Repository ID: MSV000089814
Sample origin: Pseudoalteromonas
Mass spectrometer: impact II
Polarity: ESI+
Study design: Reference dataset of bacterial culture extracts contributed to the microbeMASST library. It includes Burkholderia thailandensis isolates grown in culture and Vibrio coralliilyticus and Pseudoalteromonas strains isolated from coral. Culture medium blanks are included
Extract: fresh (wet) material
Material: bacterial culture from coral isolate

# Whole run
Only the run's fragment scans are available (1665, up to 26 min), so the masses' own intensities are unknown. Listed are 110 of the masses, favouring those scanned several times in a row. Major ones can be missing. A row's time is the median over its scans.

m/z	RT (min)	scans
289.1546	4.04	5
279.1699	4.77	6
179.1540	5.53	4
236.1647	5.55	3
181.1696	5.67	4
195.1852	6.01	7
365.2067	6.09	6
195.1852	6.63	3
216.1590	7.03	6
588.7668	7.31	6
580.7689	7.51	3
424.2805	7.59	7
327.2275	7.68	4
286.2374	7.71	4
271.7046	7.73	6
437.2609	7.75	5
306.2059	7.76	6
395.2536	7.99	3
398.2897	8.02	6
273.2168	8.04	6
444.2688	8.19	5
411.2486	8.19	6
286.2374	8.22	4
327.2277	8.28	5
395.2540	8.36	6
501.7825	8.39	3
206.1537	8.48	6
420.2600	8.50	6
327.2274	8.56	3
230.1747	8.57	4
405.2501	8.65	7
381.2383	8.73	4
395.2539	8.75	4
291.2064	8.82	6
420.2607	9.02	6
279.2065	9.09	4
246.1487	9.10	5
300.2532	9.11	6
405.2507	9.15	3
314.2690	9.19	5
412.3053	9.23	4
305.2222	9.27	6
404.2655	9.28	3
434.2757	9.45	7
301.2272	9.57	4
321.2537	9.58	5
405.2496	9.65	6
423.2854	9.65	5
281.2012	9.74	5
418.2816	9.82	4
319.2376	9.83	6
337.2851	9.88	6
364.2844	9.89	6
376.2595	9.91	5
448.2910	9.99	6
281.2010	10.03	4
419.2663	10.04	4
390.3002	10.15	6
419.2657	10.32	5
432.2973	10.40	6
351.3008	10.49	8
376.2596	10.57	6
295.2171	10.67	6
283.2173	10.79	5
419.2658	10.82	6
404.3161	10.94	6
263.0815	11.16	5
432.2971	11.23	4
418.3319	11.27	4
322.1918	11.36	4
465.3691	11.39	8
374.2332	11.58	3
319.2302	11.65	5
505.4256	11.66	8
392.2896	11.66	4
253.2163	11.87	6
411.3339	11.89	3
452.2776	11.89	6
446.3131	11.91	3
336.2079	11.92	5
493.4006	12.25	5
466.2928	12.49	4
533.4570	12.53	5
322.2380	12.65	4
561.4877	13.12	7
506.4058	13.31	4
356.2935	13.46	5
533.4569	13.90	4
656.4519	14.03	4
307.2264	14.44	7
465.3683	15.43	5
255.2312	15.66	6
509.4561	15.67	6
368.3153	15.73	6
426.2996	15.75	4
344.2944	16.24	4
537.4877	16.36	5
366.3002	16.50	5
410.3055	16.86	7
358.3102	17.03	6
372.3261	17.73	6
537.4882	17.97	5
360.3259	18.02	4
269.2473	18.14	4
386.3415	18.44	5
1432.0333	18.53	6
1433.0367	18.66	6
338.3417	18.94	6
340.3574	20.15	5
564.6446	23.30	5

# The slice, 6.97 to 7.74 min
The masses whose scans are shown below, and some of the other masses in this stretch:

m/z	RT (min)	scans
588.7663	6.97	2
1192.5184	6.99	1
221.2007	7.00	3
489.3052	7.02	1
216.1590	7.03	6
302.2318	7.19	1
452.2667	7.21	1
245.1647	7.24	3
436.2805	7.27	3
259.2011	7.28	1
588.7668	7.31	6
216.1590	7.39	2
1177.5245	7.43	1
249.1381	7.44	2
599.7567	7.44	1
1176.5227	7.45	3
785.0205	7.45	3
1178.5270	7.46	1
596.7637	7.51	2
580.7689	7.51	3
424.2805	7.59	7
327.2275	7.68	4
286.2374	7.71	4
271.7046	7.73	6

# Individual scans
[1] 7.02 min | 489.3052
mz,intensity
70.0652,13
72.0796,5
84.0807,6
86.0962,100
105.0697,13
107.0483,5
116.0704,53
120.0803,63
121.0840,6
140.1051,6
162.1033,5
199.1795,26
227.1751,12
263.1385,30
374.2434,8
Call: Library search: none. No confident formula. Fragments with one fitting formula: 120.0803 C8H10N+, 116.0704 C5H10NO2+, 105.0697 C8H9+, 86.0962 C5H12N+, 84.0807 C5H10N+, 70.0652 C4H8N+.

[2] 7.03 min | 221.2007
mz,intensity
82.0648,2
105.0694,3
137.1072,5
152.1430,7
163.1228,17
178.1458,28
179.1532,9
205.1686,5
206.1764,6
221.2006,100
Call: Ion C14H25N2+, likely [M+H]+ of C14H24N2; structure open.
Peaks:
- 82.0648 C5H8N+
- 105.0694 C8H9+
- 137.1072 C8H13N2+
- 152.1430 C10H18N+
- 163.1228 C10H15N2+
- 178.1458 C11H18N2+•
- 179.1532 C11H19N2+
- 221.2006 C14H25N2+ precursor
Candidates for C14H24N2 [M+H]+, with the chance of each:
- 2,5-dimethyl-3,6-bis(2-methylpropyl)pyrazine, Cc1nc(CC(C)C)c(C)nc1CC(C)C: 8%
- 2-methyl-3,5,6-tri(propan-2-yl)pyrazine, Cc1nc(C(C)C)c(C(C)C)nc1C(C)C: 4%
- not listed: 88%

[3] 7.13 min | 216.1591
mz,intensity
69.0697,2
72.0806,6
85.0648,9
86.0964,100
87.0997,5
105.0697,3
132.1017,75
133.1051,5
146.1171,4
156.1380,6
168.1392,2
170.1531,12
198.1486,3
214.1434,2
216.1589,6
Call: Ion C11H22NO3+, likely [M+H]+ of C11H21NO3; structure open.
Peaks:
- 72.0806 C4H10N+
- 85.0648 C5H9O+
- 86.0964 C5H12N+
- 132.1017 C6H14NO2+
- 156.1380 C9H18NO+
- 170.1531 C10H20NO+
- 216.1589 C11H22NO3+ precursor
Candidates for C11H21NO3 [M+H]+, with the chance of each:
- 4-methyl-2-(3-methylbutanoylamino)pentanoic acid, CC(C)CC(=O)NC(CC(C)C)C(=O)O (in silico): 5%
- 4-methyl-2-(2-methylbutanoylamino)pentanoic acid, CCC(C)C(=O)NC(CC(C)C)C(=O)O: 5%
- not listed: 90%

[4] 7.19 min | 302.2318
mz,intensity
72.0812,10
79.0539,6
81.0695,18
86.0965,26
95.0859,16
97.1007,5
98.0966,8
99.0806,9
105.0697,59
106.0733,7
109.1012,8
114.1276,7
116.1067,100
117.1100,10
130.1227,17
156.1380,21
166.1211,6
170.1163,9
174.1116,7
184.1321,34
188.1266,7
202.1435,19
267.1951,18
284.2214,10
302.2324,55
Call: Ion formula probably C16H32NO4+.
Peaks:
- 72.0812 C4H10N+
- 79.0539 C6H7+
- 81.0695 C6H9+
- 86.0965 C5H12N+
- 95.0859 C7H11+
- 97.1007 C7H13+
- 98.0966 C6H12N+
- 99.0806 C6H11O+
- 105.0697 C8H9+
- 109.1012 C8H13+
- 114.1276 C7H16N+
- 116.1067 C6H14NO+
- 130.1227 C7H16NO+
- 156.1380 C9H18NO+
- 174.1116 C8H16NO3+
- 184.1321 C10H18NO2+
- 202.1435 C10H20NO3+
- 267.1951 C16H27O3+
- 284.2214 C16H30NO3+
- 302.2324 C16H32NO4+ precursor

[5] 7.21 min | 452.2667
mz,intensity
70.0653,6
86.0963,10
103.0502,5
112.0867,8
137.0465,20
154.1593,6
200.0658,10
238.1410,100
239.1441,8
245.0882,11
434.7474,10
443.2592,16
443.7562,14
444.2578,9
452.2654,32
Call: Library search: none. No confident formula. Fragments with one fitting formula: 154.1593 C10H20N+, 112.0867 C5H10N3+, 103.0502 C3H7N2O2+, 86.0963 C5H12N+, 70.0653 C4H8N+.

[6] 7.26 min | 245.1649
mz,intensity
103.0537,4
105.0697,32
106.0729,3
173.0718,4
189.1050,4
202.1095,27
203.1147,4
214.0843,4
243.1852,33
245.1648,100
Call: Ion formula probably C15H21N2O+. This spectrum alone may not be enough to confirm it.
Peaks:
- 103.0537 C8H7+
- 105.0697 C8H9+
- 202.1095 C12H14N2O+•
- 245.1648 C15H21N2O+ precursor

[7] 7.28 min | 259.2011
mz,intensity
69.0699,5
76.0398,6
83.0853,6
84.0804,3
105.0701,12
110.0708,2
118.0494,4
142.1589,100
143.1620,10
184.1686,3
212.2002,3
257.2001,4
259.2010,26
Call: Ion C13H27N2O3+, likely [M+H]+ of C13H26N2O3; structure open.
Peaks:
- 69.0699 C5H9+
- 76.0398 C2H6NO2+
- 83.0853 C6H11+
- 105.0701 C8H9+
- 142.1589 C9H20N+
- 259.2010 C13H27N2O3+ precursor
Candidates for C13H26N2O3 [M+H]+, with the chance of each:
- CCCCCCCCC(N)CC(=O)NCC(=O)O (in silico): 20%
- not listed: 80%

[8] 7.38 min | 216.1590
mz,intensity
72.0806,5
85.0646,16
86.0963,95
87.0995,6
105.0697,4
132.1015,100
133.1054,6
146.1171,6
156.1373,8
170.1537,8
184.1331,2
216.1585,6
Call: Ion C11H22NO3+, likely [M+H]+ of C11H21NO3; structure open.
Peaks:
- 72.0806 C4H10N+
- 85.0646 C5H9O+
- 86.0963 C5H12N+
- 105.0697 C8H9+
- 132.1015 C6H14NO2+
- 146.1171 C7H16NO2+
- 156.1373 C9H18NO+
- 170.1537 C10H20NO+
- 216.1585 C11H22NO3+ precursor
Candidates for C11H21NO3 [M+H]+, with the chance of each:
- 4-methyl-2-(3-methylbutanoylamino)pentanoic acid, CC(C)CC(=O)NC(CC(C)C)C(=O)O (in silico): 5%
- 4-methyl-2-(2-methylbutanoylamino)pentanoic acid, CCC(C)C(=O)NC(CC(C)C)C(=O)O: 5%
- not listed: 90%

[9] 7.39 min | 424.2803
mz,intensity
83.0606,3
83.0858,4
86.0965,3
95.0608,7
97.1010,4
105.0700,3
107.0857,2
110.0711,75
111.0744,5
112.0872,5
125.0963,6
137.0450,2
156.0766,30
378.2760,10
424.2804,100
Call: Ion C22H38N3O5+, likely [M+H]+ of C22H37N3O5; structure open.
Peaks:
- 83.0606 C4H7N2+
- 83.0858 C6H11+
- 86.0965 C5H12N+
- 95.0608 C5H7N2+
- 97.1010 C7H13+
- 110.0711 C5H8N3+
- 112.0872 C5H10N3+
- 125.0963 C8H13O+
- 156.0766 C6H10N3O2+
- 378.2760 C21H36N3O3+
- 424.2804 C22H38N3O5+ precursor
Candidates for C22H37N3O5 [M+H]+, with the chance of each:
- O=C(O)CCCCCCCCCCCCCCC(=O)NC(Cc1cnc[nH]1)C(=O)O (in silico): 13%
- CCCCCCCC(=O)OCCCCCCCC(=O)NC(Cc1cnc[nH]1)C(=O)O (in silico): 3%
- not listed: 84%

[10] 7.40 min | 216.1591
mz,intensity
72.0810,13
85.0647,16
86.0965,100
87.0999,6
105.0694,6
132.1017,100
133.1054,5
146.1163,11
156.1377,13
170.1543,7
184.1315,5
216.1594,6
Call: Ion C11H22NO3+, likely [M+H]+ of C11H21NO3; structure open.
Peaks:
- 72.0810 C4H10N+
- 85.0647 C5H9O+
- 86.0965 C5H12N+
- 105.0694 C8H9+
- 132.1017 C6H14NO2+
- 156.1377 C9H18NO+
- 170.1543 C10H20NO+
- 216.1594 C11H22NO3+ precursor
Candidates for C11H21NO3 [M+H]+, with the chance of each:
- 4-methyl-2-(3-methylbutanoylamino)pentanoic acid, CC(C)CC(=O)NC(CC(C)C)C(=O)O (in silico): 5%
- 4-methyl-2-(2-methylbutanoylamino)pentanoic acid, CCC(C)C(=O)NC(CC(C)C)C(=O)O: 5%
- not listed: 90%

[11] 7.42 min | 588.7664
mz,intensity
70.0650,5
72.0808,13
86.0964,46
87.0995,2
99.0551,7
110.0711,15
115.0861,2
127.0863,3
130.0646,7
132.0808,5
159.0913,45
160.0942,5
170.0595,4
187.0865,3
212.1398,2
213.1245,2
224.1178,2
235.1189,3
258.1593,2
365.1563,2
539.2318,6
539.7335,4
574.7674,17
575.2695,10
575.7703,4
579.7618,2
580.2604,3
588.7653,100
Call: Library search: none. No confident formula. Fragments with one fitting formula: 159.0913 C10H11N2+, 132.0808 C9H10N+, 130.0646 C9H8N+, 127.0863 C6H11N2O+, 110.0711 C5H8N3+, 99.0551 C4H7N2O+, 86.0964 C5H12N+, 72.0808 C4H10N+, 70.0650 C4H8N+.

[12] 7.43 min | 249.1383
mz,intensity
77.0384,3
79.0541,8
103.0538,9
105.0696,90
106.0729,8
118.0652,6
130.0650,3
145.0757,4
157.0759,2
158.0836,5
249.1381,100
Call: Ion formula C17H17N2+; adduct and structure open.
Peaks:
- 79.0541 C6H7+
- 103.0538 C8H7+
- 105.0696 C8H9+
- 118.0652 C8H8N+
- 145.0757 C9H9N2+
- 249.1381 C17H17N2+ precursor

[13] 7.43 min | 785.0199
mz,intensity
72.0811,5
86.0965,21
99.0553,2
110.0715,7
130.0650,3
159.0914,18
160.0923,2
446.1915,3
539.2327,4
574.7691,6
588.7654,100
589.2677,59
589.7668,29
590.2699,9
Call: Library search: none. No confident formula. Fragments with one fitting formula: 159.0914 C10H11N2+, 86.0965 C5H12N+.

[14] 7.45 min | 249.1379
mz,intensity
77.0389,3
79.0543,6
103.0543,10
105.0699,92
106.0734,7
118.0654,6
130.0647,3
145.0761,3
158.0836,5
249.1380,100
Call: Ion formula C17H17N2+; adduct and structure open.
Peaks:
- 79.0543 C6H7+
- 103.0543 C8H7+
- 105.0699 C8H9+
- 118.0654 C8H8N+
- 249.1380 C17H17N2+ precursor

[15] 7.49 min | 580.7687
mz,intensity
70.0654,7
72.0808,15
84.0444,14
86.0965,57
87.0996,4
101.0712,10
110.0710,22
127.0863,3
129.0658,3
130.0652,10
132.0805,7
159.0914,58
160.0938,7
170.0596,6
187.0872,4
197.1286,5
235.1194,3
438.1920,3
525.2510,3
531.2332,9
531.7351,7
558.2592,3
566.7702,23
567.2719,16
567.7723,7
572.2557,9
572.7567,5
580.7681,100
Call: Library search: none. No confident formula. Fragments with one fitting formula: 159.0914 C10H11N2+, 132.0805 C9H10N+, 130.0652 C9H8N+, 127.0863 C6H11N2O+, 110.0710 C5H8N3+, 101.0712 C4H9N2O+, 86.0965 C5H12N+, 84.0444 C4H6NO+, 72.0808 C4H10N+, 70.0654 C4H8N+.

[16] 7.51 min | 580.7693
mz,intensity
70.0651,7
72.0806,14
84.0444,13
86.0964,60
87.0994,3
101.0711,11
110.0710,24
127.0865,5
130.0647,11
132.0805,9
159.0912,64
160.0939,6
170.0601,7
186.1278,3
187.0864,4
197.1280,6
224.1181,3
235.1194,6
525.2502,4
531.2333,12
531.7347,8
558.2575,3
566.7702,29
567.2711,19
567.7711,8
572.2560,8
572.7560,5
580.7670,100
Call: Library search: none. No confident formula. Fragments with one fitting formula: 159.0912 C10H11N2+, 132.0805 C9H10N+, 130.0647 C9H8N+, 127.0865 C6H11N2O+, 110.0710 C5H8N3+, 101.0711 C4H9N2O+, 86.0964 C5H12N+, 84.0444 C4H6NO+, 72.0806 C4H10N+, 70.0651 C4H8N+.

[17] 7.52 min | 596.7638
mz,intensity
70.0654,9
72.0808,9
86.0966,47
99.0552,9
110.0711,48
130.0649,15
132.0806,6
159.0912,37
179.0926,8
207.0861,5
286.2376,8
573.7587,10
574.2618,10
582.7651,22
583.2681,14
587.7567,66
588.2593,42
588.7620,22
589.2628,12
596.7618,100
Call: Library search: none. No confident formula. Fragments with one fitting formula: 159.0912 C10H11N2+, 132.0806 C9H10N+, 130.0649 C9H8N+, 110.0711 C5H8N3+, 99.0552 C4H7N2O+, 86.0966 C5H12N+, 72.0808 C4H10N+, 70.0654 C4H8N+.

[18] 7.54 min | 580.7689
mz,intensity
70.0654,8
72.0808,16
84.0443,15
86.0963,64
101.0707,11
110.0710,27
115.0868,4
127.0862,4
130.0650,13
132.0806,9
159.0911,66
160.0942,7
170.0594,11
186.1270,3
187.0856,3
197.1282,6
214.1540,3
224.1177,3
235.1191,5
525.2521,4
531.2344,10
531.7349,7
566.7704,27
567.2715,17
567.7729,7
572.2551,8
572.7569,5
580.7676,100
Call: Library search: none. No confident formula. Fragments with one fitting formula: 159.0911 C10H11N2+, 132.0806 C9H10N+, 130.0650 C9H8N+, 127.0862 C6H11N2O+, 115.0868 C5H11N2O+, 110.0710 C5H8N3+, 101.0707 C4H9N2O+, 86.0963 C5H12N+, 84.0443 C4H6NO+, 72.0808 C4H10N+, 70.0654 C4H8N+.

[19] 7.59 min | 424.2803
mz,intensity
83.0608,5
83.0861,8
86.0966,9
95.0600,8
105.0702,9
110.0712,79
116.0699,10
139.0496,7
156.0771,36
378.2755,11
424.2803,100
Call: Ion C22H38N3O5+, likely [M+H]+ of C22H37N3O5; structure open.
Peaks:
- 83.0608 C4H7N2+
- 83.0861 C6H11+
- 86.0966 C5H12N+
- 95.0600 C5H7N2+
- 105.0702 C8H9+
- 110.0712 C5H8N3+
- 116.0699 C5H10NO2+
- 139.0496 C6H7N2O2+
- 156.0771 C6H10N3O2+
- 378.2755 C21H36N3O3+
- 424.2803 C22H38N3O5+ precursor
Candidates for C22H37N3O5 [M+H]+, with the chance of each:
- O=C(O)CCCCCCCCCCCCCCC(=O)NC(Cc1cnc[nH]1)C(=O)O (in silico): 13%
- CCCCCCCC(=O)OCCCCCCCC(=O)NC(Cc1cnc[nH]1)C(=O)O (in silico): 3%
- not listed: 84%

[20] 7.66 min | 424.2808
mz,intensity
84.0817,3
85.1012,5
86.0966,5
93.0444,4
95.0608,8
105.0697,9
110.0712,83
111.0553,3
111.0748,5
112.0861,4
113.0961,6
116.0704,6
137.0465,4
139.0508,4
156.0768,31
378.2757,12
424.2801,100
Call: Ion C22H38N3O5+, likely [M+H]+ of C22H37N3O5; structure open. Class: Carboxylic acids and derivatives.
Peaks:
- 85.1012 C6H13+
- 86.0966 C5H12N+
- 93.0444 C5H5N2+
- 95.0608 C5H7N2+
- 105.0697 C8H9+
- 110.0712 C5H8N3+
- 111.0553 C5H7N2O+
- 112.0861 C5H10N3+
- 113.0961 C7H13O+
- 116.0704 C5H10NO2+
- 139.0508 C6H7N2O2+
- 156.0768 C6H10N3O2+
- 378.2757 C21H36N3O3+
- 424.2801 C22H38N3O5+ precursor
Candidates for C22H37N3O5 [M+H]+, with the chance of each:
- O=C(O)CCCCCCCCCCCCCCC(=O)NC(Cc1cnc[nH]1)C(=O)O (in silico): 13%
- CCCCCCCC(=O)OCCCCCCCC(=O)NC(Cc1cnc[nH]1)C(=O)O (in silico): 3%
- not listed: 84%

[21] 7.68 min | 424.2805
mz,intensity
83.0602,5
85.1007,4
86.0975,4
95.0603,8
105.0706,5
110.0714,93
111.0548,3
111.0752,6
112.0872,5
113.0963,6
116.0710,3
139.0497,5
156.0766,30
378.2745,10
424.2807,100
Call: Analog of *NC(Cc1ncc[nH]1)C(=O)O with * = one 15:1 acyl chain; mass difference +46.0055, +CH2O2. Formula C22H37N3O5, [M+H]+. The formula is firmer than the structure.
Peaks:
- 83.0602 C4H7N2+
- 95.0603 C5H7N2+
- 110.0714 C5H8N3+
- 112.0872 C5H10N3+
- 139.0497 C6H7N2O2+
- 156.0766 C6H10N3O2+
- 378.2745 C21H36N3O3+
- 424.2807 C22H38N3O5+ precursor

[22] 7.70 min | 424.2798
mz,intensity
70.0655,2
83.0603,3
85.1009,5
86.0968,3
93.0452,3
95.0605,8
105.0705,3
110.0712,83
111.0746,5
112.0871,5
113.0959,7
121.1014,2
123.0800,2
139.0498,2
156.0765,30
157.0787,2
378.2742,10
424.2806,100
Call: Ion C22H38N3O5+, likely [M+H]+ of C22H37N3O5; structure open.
Peaks:
- 85.1009 C6H13+
- 95.0605 C5H7N2+
- 105.0705 C8H9+
- 110.0712 C5H8N3+
- 112.0871 C5H10N3+
- 113.0959 C7H13O+
- 156.0765 C6H10N3O2+
- 378.2742 C21H36N3O3+
- 424.2806 C22H38N3O5+ precursor
Candidates for C22H37N3O5 [M+H]+, with the chance of each:
- O=C(O)CCCCCCCCCCCCCCC(=O)NC(Cc1cnc[nH]1)C(=O)O (in silico): 13%
- CCCCCCCC(=O)OCCCCCCCC(=O)NC(Cc1cnc[nH]1)C(=O)O (in silico): 3%
- not listed: 84%

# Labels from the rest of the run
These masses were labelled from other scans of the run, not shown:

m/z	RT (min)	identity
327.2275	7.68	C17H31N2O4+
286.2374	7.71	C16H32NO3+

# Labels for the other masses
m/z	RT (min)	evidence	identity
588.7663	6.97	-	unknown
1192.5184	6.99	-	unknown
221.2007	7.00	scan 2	probably C14H24N2 [M+H]+
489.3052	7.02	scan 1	unknown
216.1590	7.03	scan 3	probably C11H21NO3 [M+H]+
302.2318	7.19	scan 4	tentatively C16H32NO4+
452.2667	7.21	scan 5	unknown
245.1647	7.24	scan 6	tentatively C15H21N2O+
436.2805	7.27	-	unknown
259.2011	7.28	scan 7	probably C13H26N2O3 [M+H]+
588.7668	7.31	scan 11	unknown
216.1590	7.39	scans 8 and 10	probably C11H21NO3 [M+H]+
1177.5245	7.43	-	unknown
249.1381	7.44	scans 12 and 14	C17H17N2+
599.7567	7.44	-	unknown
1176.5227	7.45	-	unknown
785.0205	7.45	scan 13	unknown
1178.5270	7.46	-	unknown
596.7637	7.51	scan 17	unknown
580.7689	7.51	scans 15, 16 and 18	unknown
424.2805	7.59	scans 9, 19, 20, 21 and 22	probably C22H37N3O5 [M+H]+
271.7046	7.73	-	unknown